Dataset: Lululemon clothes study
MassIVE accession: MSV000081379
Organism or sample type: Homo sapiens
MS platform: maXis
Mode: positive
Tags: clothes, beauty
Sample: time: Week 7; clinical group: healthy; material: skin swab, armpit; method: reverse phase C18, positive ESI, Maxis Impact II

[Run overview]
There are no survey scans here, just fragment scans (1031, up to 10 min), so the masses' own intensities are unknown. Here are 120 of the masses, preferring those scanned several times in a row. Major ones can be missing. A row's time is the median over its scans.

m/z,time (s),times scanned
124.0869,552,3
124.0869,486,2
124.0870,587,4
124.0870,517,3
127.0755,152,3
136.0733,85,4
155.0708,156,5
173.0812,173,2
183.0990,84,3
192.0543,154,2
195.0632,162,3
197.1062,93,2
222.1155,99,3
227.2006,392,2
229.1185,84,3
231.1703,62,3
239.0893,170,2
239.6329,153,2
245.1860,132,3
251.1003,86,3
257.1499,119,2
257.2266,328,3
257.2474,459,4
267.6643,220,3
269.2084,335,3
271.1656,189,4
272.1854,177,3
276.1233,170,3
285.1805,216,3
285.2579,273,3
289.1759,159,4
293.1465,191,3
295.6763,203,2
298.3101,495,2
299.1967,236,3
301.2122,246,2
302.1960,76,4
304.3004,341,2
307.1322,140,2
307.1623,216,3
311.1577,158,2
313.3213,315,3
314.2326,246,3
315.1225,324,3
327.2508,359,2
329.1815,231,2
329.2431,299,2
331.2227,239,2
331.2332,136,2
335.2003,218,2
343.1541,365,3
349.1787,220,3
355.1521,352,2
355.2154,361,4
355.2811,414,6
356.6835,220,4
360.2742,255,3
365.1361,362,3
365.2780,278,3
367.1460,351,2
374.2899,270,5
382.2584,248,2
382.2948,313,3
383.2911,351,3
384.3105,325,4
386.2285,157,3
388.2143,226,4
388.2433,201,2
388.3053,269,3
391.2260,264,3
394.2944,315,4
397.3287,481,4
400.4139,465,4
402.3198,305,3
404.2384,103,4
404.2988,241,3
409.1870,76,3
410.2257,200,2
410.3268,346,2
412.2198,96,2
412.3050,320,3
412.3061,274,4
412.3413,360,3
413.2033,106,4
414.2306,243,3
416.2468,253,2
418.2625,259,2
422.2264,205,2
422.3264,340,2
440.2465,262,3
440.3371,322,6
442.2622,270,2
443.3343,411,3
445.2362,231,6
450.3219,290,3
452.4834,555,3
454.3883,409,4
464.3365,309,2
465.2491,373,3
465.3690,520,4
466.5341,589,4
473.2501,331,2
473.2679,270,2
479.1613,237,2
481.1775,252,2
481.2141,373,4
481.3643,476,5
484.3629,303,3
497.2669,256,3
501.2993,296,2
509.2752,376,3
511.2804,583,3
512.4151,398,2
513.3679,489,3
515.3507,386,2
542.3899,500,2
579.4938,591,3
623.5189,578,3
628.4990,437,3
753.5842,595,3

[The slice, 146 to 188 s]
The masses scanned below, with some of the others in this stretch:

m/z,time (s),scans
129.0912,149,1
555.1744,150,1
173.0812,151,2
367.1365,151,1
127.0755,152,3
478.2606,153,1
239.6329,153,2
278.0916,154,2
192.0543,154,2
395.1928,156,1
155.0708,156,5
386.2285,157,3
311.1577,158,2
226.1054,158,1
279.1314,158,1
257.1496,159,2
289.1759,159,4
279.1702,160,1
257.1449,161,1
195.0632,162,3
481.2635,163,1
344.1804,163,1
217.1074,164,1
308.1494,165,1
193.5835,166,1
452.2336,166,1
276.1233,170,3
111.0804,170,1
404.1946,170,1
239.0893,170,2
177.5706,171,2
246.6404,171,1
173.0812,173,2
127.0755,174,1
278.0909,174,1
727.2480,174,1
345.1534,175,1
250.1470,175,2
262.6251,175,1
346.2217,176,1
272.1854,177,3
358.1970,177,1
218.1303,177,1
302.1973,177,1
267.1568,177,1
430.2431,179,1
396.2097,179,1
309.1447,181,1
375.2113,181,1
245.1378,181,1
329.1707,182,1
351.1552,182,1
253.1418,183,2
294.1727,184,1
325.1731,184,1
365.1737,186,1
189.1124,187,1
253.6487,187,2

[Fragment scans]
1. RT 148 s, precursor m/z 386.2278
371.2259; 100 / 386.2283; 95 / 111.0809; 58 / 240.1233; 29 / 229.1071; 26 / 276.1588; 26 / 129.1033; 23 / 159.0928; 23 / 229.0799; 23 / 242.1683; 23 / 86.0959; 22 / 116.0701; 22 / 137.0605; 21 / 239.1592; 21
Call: Small ions: 116.0701 C5H10NO2+, 86.0959 C5H12N+. No formula scored well. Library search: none.

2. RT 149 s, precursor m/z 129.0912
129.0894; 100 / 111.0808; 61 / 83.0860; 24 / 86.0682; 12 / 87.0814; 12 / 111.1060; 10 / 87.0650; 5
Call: Mass differences fit H2O to 111.0808, C2H2O to 87.0814, CH2O2 to 83.0860. Formula candidates: C7H13O2+ 0.88. Top candidate: [M+H]+ of C7H12O2. If C7H13O2+: fragments: 111.0808 C7H11O+, 87.0814 C5H11O+, 83.0860 C6H11+. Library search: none.

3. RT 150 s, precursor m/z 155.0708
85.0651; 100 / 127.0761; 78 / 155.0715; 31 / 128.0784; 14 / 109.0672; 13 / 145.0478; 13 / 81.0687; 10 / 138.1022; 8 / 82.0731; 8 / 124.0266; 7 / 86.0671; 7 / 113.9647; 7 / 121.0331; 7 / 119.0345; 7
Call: The ion is C8H11O3+. This scan alone may not settle the call.
Peaks: 155.0715: C8H11O3+ (precursor) | 127.0761: C7H11O2+ (CO lost) | 85.0651: C5H9O+ (C3H2O2 lost) | 81.0687: C6H9+ (C2H2O3 lost)

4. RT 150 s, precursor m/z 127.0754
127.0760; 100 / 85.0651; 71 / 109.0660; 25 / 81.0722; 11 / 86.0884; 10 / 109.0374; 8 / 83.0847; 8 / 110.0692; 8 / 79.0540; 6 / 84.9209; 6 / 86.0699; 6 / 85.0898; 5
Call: The ion is C7H11O2+. This scan alone may not settle the call.
Possible structures for C7H10O2 [M+H]+ (probability): 3-methylhex-3-ene-2,5-dione, CC(=O)C=C(C)C(C)=O, p=0.08 | hept-3-ene-2,6-dione, CC(=O)C=CCC(C)=O, p=0.03 | not listed, p=0.89
Peaks: 127.0760: C7H11O2+ (precursor) | 109.0660: C7H9O+ (H2O lost) | 85.0651: C5H9O+ (C2H2O lost) | 83.0847: C6H11+ (CO2 lost) | 79.0540: C6H7+ (CH4O2 lost)

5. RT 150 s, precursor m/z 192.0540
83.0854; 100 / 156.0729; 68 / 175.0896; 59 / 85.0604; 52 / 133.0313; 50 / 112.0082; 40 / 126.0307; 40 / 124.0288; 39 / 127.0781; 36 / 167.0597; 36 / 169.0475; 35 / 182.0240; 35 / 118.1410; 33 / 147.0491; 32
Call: No formula scored well. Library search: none.

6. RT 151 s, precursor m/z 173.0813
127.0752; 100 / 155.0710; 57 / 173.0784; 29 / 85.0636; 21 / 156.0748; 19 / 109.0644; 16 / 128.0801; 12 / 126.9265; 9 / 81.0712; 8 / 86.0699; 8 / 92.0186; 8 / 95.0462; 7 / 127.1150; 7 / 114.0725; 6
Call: Ion C8H13O4+, likely [M+H]+ of C8H12O4; structure open. This scan alone may not settle the call.
Peaks: 155.0710: C8H11O3+ (H2O lost) | 127.0752: C7H11O2+ (CH2O2 lost) | 109.0644: C7H9O+ (CH2O2 + H2O lost) | 85.0636: C5H9O+ (C3H4O3 lost) | 81.0712: C6H9+ (C2H4O4 lost)

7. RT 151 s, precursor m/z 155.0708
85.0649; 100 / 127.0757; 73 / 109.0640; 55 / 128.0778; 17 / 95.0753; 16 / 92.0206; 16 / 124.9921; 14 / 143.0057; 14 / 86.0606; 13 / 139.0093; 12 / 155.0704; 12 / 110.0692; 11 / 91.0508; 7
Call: The ion is C8H11O3+. This scan alone may not settle the call.
Peaks: 155.0704: C8H11O3+ (precursor) | 127.0757: C7H11O2+ (CO lost) | 109.0640: C7H9O+ (CH2O2 lost) | 85.0649: C5H9O+ (C3H2O2 lost)

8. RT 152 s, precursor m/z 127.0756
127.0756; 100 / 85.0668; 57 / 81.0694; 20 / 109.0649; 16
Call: The ion is C7H11O2+. This scan alone may not settle the call.

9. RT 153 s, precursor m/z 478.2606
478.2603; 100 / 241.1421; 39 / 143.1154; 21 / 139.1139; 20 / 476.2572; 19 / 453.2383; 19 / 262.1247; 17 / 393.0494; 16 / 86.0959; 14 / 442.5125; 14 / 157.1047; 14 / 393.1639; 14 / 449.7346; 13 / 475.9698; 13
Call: Small ions: 86.0959 C5H12N+. No formula scored well. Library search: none.

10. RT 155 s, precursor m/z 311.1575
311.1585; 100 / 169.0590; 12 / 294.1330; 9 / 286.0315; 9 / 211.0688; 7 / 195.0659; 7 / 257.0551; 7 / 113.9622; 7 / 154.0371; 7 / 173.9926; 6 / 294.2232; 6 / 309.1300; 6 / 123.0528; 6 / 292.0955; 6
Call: The ion is C13H24N2NaO5+. This ion alone may not settle the call.

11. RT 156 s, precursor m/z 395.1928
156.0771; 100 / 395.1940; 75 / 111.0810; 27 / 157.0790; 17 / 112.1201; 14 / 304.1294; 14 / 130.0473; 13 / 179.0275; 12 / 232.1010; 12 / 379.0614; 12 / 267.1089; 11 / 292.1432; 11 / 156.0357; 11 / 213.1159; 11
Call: Mass differences fit C3H9NO2 to 304.1294. No formula scored well. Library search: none.

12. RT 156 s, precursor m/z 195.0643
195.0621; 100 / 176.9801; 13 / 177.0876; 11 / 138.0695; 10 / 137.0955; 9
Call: The ion is C8H12NaO4+. This ion alone may not settle the call.

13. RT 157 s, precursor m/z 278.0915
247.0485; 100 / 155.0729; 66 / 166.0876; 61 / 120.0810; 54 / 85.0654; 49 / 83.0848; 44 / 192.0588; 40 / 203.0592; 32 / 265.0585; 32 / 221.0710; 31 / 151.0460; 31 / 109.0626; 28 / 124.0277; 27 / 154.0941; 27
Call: Mass differences fit CH5N to 247.0485, C2H5NO2 to 203.0592. Small ions: 83.0848 C6H11+. No formula scored well. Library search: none.

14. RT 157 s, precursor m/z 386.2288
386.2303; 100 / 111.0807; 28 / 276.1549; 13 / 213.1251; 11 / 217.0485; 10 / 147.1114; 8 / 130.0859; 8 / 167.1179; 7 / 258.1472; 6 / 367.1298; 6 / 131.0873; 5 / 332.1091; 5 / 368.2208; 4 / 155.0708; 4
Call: Mass differences fit H2O to 368.2208. Small ions: 147.1114 C6H15N2O2+. Formula candidates: C18H32N3O6+ 0.39. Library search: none.

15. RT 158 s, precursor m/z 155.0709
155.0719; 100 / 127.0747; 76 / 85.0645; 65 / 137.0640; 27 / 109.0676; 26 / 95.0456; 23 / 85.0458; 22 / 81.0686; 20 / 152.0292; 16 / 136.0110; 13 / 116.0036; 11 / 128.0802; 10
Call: The ion is C8H11O3+. This scan alone may not settle the call.
Peaks: 155.0719: C8H11O3+ (precursor) | 127.0747: C7H11O2+ (CO lost) | 85.0645: C5H9O+ (C3H2O2 lost) | 81.0686: C6H9+ (C2H2O3 lost)

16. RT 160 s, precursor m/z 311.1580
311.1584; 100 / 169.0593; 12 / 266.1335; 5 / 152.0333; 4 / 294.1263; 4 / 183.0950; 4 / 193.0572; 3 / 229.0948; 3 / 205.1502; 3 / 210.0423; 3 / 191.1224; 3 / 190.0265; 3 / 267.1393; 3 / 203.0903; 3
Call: The ion is C13H24N2NaO5+. This ion alone may not settle the call.

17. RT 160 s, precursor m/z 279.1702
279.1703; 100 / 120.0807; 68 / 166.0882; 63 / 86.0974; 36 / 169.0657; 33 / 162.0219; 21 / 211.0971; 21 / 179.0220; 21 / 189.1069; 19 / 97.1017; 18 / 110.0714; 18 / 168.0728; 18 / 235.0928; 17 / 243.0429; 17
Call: The ion is C15H23N2O3+. This scan alone may not settle the call.

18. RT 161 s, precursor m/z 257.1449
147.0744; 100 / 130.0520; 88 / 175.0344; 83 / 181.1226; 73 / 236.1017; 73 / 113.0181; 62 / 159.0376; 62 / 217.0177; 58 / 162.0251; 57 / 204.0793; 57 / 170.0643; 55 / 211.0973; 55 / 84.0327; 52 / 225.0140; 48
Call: No formula scored well. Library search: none.

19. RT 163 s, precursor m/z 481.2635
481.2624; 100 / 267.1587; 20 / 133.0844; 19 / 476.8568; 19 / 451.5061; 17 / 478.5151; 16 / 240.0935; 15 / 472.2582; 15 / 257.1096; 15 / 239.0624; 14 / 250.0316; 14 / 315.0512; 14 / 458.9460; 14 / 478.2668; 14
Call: The ion is C20H42NaO11+. This ion alone may not settle the call. Some main peaks are unassigned, so the spectrum may be mixed.

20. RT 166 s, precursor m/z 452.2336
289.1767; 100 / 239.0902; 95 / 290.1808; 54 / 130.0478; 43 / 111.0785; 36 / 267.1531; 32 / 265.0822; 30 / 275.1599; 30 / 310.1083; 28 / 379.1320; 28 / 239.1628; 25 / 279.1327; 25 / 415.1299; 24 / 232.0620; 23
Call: Mass differences fit C6H10O5 to 290.1808. No formula scored well. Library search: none.

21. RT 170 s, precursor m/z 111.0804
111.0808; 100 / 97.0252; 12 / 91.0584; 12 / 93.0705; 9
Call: Ion C7H11O+, likely [M+H]+ of C7H10O; structure open.

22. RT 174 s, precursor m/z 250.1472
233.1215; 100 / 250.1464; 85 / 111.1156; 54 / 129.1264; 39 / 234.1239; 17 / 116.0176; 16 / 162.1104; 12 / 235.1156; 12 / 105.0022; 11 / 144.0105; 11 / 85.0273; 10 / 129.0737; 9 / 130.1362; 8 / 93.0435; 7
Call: Mass differences fit NH3 to 233.1215. Formula candidates: C11H24NO3S+ 0.83. Top candidate: [M+H]+ of C11H23NO3S. If C11H24NO3S+: fragments: 233.1215 C11H21O3S+, 129.1264 C8H17O+, 129.0737 C7H13S+, 116.0176 C4H6NOS+, 111.1156 C8H15+, 105.0022 C3H5O2S+, 85.0273 C4H5O2+. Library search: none.

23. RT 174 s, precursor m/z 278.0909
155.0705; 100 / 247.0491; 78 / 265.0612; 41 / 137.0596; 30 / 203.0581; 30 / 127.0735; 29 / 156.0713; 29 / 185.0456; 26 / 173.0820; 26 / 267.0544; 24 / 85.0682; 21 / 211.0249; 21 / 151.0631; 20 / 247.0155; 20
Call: Mass differences fit CH5N to 247.0491, C2H5NO2 to 203.0581. No formula scored well. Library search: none.

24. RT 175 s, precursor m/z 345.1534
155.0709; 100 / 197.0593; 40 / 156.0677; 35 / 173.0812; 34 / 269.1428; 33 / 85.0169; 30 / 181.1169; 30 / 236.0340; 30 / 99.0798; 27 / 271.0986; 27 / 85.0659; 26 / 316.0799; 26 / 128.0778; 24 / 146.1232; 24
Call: Ion formula probably C16H25O8+. This spectrum alone may not be enough to confirm it. Some main peaks are unassigned, so the spectrum may be mixed.

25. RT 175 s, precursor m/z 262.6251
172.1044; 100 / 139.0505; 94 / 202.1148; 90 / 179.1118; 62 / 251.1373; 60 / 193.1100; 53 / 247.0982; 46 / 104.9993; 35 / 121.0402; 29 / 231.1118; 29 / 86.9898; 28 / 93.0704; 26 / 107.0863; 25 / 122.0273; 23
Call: No formula scored well. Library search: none.

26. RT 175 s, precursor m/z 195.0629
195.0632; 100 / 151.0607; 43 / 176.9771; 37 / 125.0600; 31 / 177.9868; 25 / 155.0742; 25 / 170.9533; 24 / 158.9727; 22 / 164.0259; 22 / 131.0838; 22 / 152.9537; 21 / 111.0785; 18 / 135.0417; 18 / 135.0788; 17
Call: The ion is C8H12NaO4+. This ion alone may not settle the call.

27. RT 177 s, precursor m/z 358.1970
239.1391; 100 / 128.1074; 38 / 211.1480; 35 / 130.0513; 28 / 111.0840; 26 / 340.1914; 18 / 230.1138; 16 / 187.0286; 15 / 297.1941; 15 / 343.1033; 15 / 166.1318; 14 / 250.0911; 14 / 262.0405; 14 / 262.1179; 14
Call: No formula scored well. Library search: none.

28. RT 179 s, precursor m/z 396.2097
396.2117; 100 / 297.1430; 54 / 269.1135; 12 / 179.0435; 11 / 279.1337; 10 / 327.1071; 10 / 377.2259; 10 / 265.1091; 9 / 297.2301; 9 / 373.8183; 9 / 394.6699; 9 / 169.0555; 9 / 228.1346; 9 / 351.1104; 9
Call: Ion formula probably C17H31N3NaO6+. This ion alone may not settle the call.
Peaks: 396.2117: C17H31N3NaO6+ (precursor) | 265.1091: C14H17O5+

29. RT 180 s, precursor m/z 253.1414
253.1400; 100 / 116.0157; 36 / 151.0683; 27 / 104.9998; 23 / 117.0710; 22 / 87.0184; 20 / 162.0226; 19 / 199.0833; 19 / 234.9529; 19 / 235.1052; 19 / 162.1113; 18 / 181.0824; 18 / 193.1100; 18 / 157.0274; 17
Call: Ion formula probably C12H22NaO4+. This scan alone may not settle the call. Some main peaks are unassigned, so the spectrum may be mixed.

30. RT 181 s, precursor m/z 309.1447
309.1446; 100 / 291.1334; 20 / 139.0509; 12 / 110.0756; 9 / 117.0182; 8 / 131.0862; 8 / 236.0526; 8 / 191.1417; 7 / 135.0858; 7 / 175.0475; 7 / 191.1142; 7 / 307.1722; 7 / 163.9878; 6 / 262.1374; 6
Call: Ion formula probably C15H21N2O5+. This scan alone may not settle the call.

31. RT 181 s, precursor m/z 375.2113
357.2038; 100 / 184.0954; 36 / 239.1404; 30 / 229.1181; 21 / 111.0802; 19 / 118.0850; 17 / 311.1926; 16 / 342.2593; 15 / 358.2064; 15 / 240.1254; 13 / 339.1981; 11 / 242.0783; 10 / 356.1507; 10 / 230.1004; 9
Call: Mass differences fit H2O to 357.2038. Formula candidates: C17H31N2O7+ 0.52. Top candidate: [M+H]+ of C17H30N2O7. If C17H31N2O7+: assigned ions: 357.2038 C17H29N2O6+, 239.1404 C12H19N2O3+, 230.1004 C10H16NO5+, 229.1181 C10H17N2O4+, 184.0954 C9H14NO3+, 118.0850 C5H12NO2+, 111.0802 C7H11O+. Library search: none.

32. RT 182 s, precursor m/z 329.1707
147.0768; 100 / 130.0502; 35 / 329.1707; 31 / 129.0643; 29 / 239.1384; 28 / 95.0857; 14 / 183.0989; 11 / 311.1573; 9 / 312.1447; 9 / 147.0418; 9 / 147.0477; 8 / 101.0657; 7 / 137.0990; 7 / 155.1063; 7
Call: Ion C15H25N2O6+, likely [M+H]+ of C15H24N2O6; structure open. Likely class: Carboxylic acids and derivatives.
Peaks: 329.1707: C15H25N2O6+ (precursor) | 312.1447: C15H22NO6+ (NH3 lost) | 311.1573: C15H23N2O5+ (H2O lost) | 239.1384: C12H19N2O3+ (C3H6O3 lost) | 183.0989: C5H15N2O5+ | 155.1063: C9H15O2+ | 147.0768: C5H11N2O3+ | 147.0418: C4H7N2O4+ | 130.0502: C5H8NO3+ | 129.0643: C5H9N2O2+ | 95.0857: C7H11+

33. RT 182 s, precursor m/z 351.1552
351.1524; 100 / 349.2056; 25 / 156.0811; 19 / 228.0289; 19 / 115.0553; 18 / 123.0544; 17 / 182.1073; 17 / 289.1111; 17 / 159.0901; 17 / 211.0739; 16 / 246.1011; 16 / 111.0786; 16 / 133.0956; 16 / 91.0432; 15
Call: Elutes with scan 32, and the two masses fit one molecule, C15H24N2O6, as [M+H]+ there and [M+Na]+ here. That would make the ion C15H24N2NaO6+.
Peaks: 351.1524: C15H24N2NaO6+ (precursor) | 156.0811: C11H10N+ | 133.0956: C5H13N2O2+ | 115.0553: C9H7+ | 111.0786: C5H12NaO+

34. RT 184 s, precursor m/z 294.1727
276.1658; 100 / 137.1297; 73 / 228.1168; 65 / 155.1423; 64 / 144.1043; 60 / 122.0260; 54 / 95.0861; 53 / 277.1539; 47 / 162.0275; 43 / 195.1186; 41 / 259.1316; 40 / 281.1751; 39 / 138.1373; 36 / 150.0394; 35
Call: No formula scored well. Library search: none.

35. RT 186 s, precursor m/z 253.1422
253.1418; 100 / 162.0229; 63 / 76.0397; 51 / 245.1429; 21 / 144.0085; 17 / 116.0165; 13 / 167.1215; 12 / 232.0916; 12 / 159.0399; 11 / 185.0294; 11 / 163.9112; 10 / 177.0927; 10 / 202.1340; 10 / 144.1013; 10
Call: Ion formula probably C12H22NaO4+. This scan alone may not settle the call. Some main peaks are unassigned, so the spectrum may be mixed.

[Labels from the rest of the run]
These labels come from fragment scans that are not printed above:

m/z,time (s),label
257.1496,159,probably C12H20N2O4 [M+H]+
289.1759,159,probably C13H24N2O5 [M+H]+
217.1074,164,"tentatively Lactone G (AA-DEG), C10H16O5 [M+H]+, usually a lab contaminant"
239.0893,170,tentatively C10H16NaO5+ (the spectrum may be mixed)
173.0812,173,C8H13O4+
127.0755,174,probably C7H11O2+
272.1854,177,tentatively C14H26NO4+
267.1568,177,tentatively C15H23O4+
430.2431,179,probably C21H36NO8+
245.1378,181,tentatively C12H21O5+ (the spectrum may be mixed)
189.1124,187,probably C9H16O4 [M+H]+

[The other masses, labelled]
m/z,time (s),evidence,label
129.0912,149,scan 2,unlabelled
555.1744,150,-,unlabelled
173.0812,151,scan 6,probably C8H12O4 [M+H]+
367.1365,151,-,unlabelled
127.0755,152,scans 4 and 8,probably C7H11O2+
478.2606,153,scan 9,unlabelled
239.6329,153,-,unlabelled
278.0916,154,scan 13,unlabelled
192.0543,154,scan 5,unlabelled
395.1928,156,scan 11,unlabelled
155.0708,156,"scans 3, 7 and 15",probably C8H11O3+
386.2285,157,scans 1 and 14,unlabelled
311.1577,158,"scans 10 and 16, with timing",probably [M+Na]+ of the molecule that gives 289.1759 (C13H24N2O5)
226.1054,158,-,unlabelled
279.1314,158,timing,probably [M+Na]+ of the molecule that gives 257.1496 (C12H20N2O4)
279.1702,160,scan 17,probably C15H23N2O3+
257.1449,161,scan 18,unlabelled
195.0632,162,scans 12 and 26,probably C8H12NaO4+
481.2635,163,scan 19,probably C20H42NaO11+ (the spectrum may be mixed)
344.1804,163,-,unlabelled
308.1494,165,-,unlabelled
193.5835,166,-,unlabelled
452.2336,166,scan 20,unlabelled
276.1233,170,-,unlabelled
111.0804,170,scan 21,probably C7H10O [M+H]+
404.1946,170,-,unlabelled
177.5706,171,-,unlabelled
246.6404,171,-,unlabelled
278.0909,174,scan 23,unlabelled
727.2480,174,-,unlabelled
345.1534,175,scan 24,tentatively C16H25O8+ (the spectrum may be mixed)
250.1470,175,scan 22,unlabelled
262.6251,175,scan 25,unlabelled
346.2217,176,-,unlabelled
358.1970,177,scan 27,unlabelled
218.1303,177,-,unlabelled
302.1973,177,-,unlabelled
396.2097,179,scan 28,tentatively C17H31N3NaO6+
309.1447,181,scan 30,tentatively C15H21N2O5+
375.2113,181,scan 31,unlabelled
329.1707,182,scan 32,probably C15H24N2O6 [M+H]+
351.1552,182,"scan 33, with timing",probably [M+Na]+ of the molecule that gives 329.1707 (C15H24N2O6)
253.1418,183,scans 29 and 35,tentatively C12H22NaO4+ (the spectrum may be mixed)
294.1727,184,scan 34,unlabelled
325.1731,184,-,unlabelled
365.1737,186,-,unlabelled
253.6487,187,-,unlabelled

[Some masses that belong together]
- At 159 s, 2 masses probably come from one molecule, C12H20N2O4: 257.1496 [M+H]+ and 279.1314 [M+Na]+.
- At 159 s, 2 masses probably come from one molecule, C13H24N2O5: 289.1759 [M+H]+ and 311.1577 [M+Na]+.
- At 182 s, 2 masses probably come from one molecule, C15H24N2O6: 329.1707 [M+H]+ and 351.1552 [M+Na]+.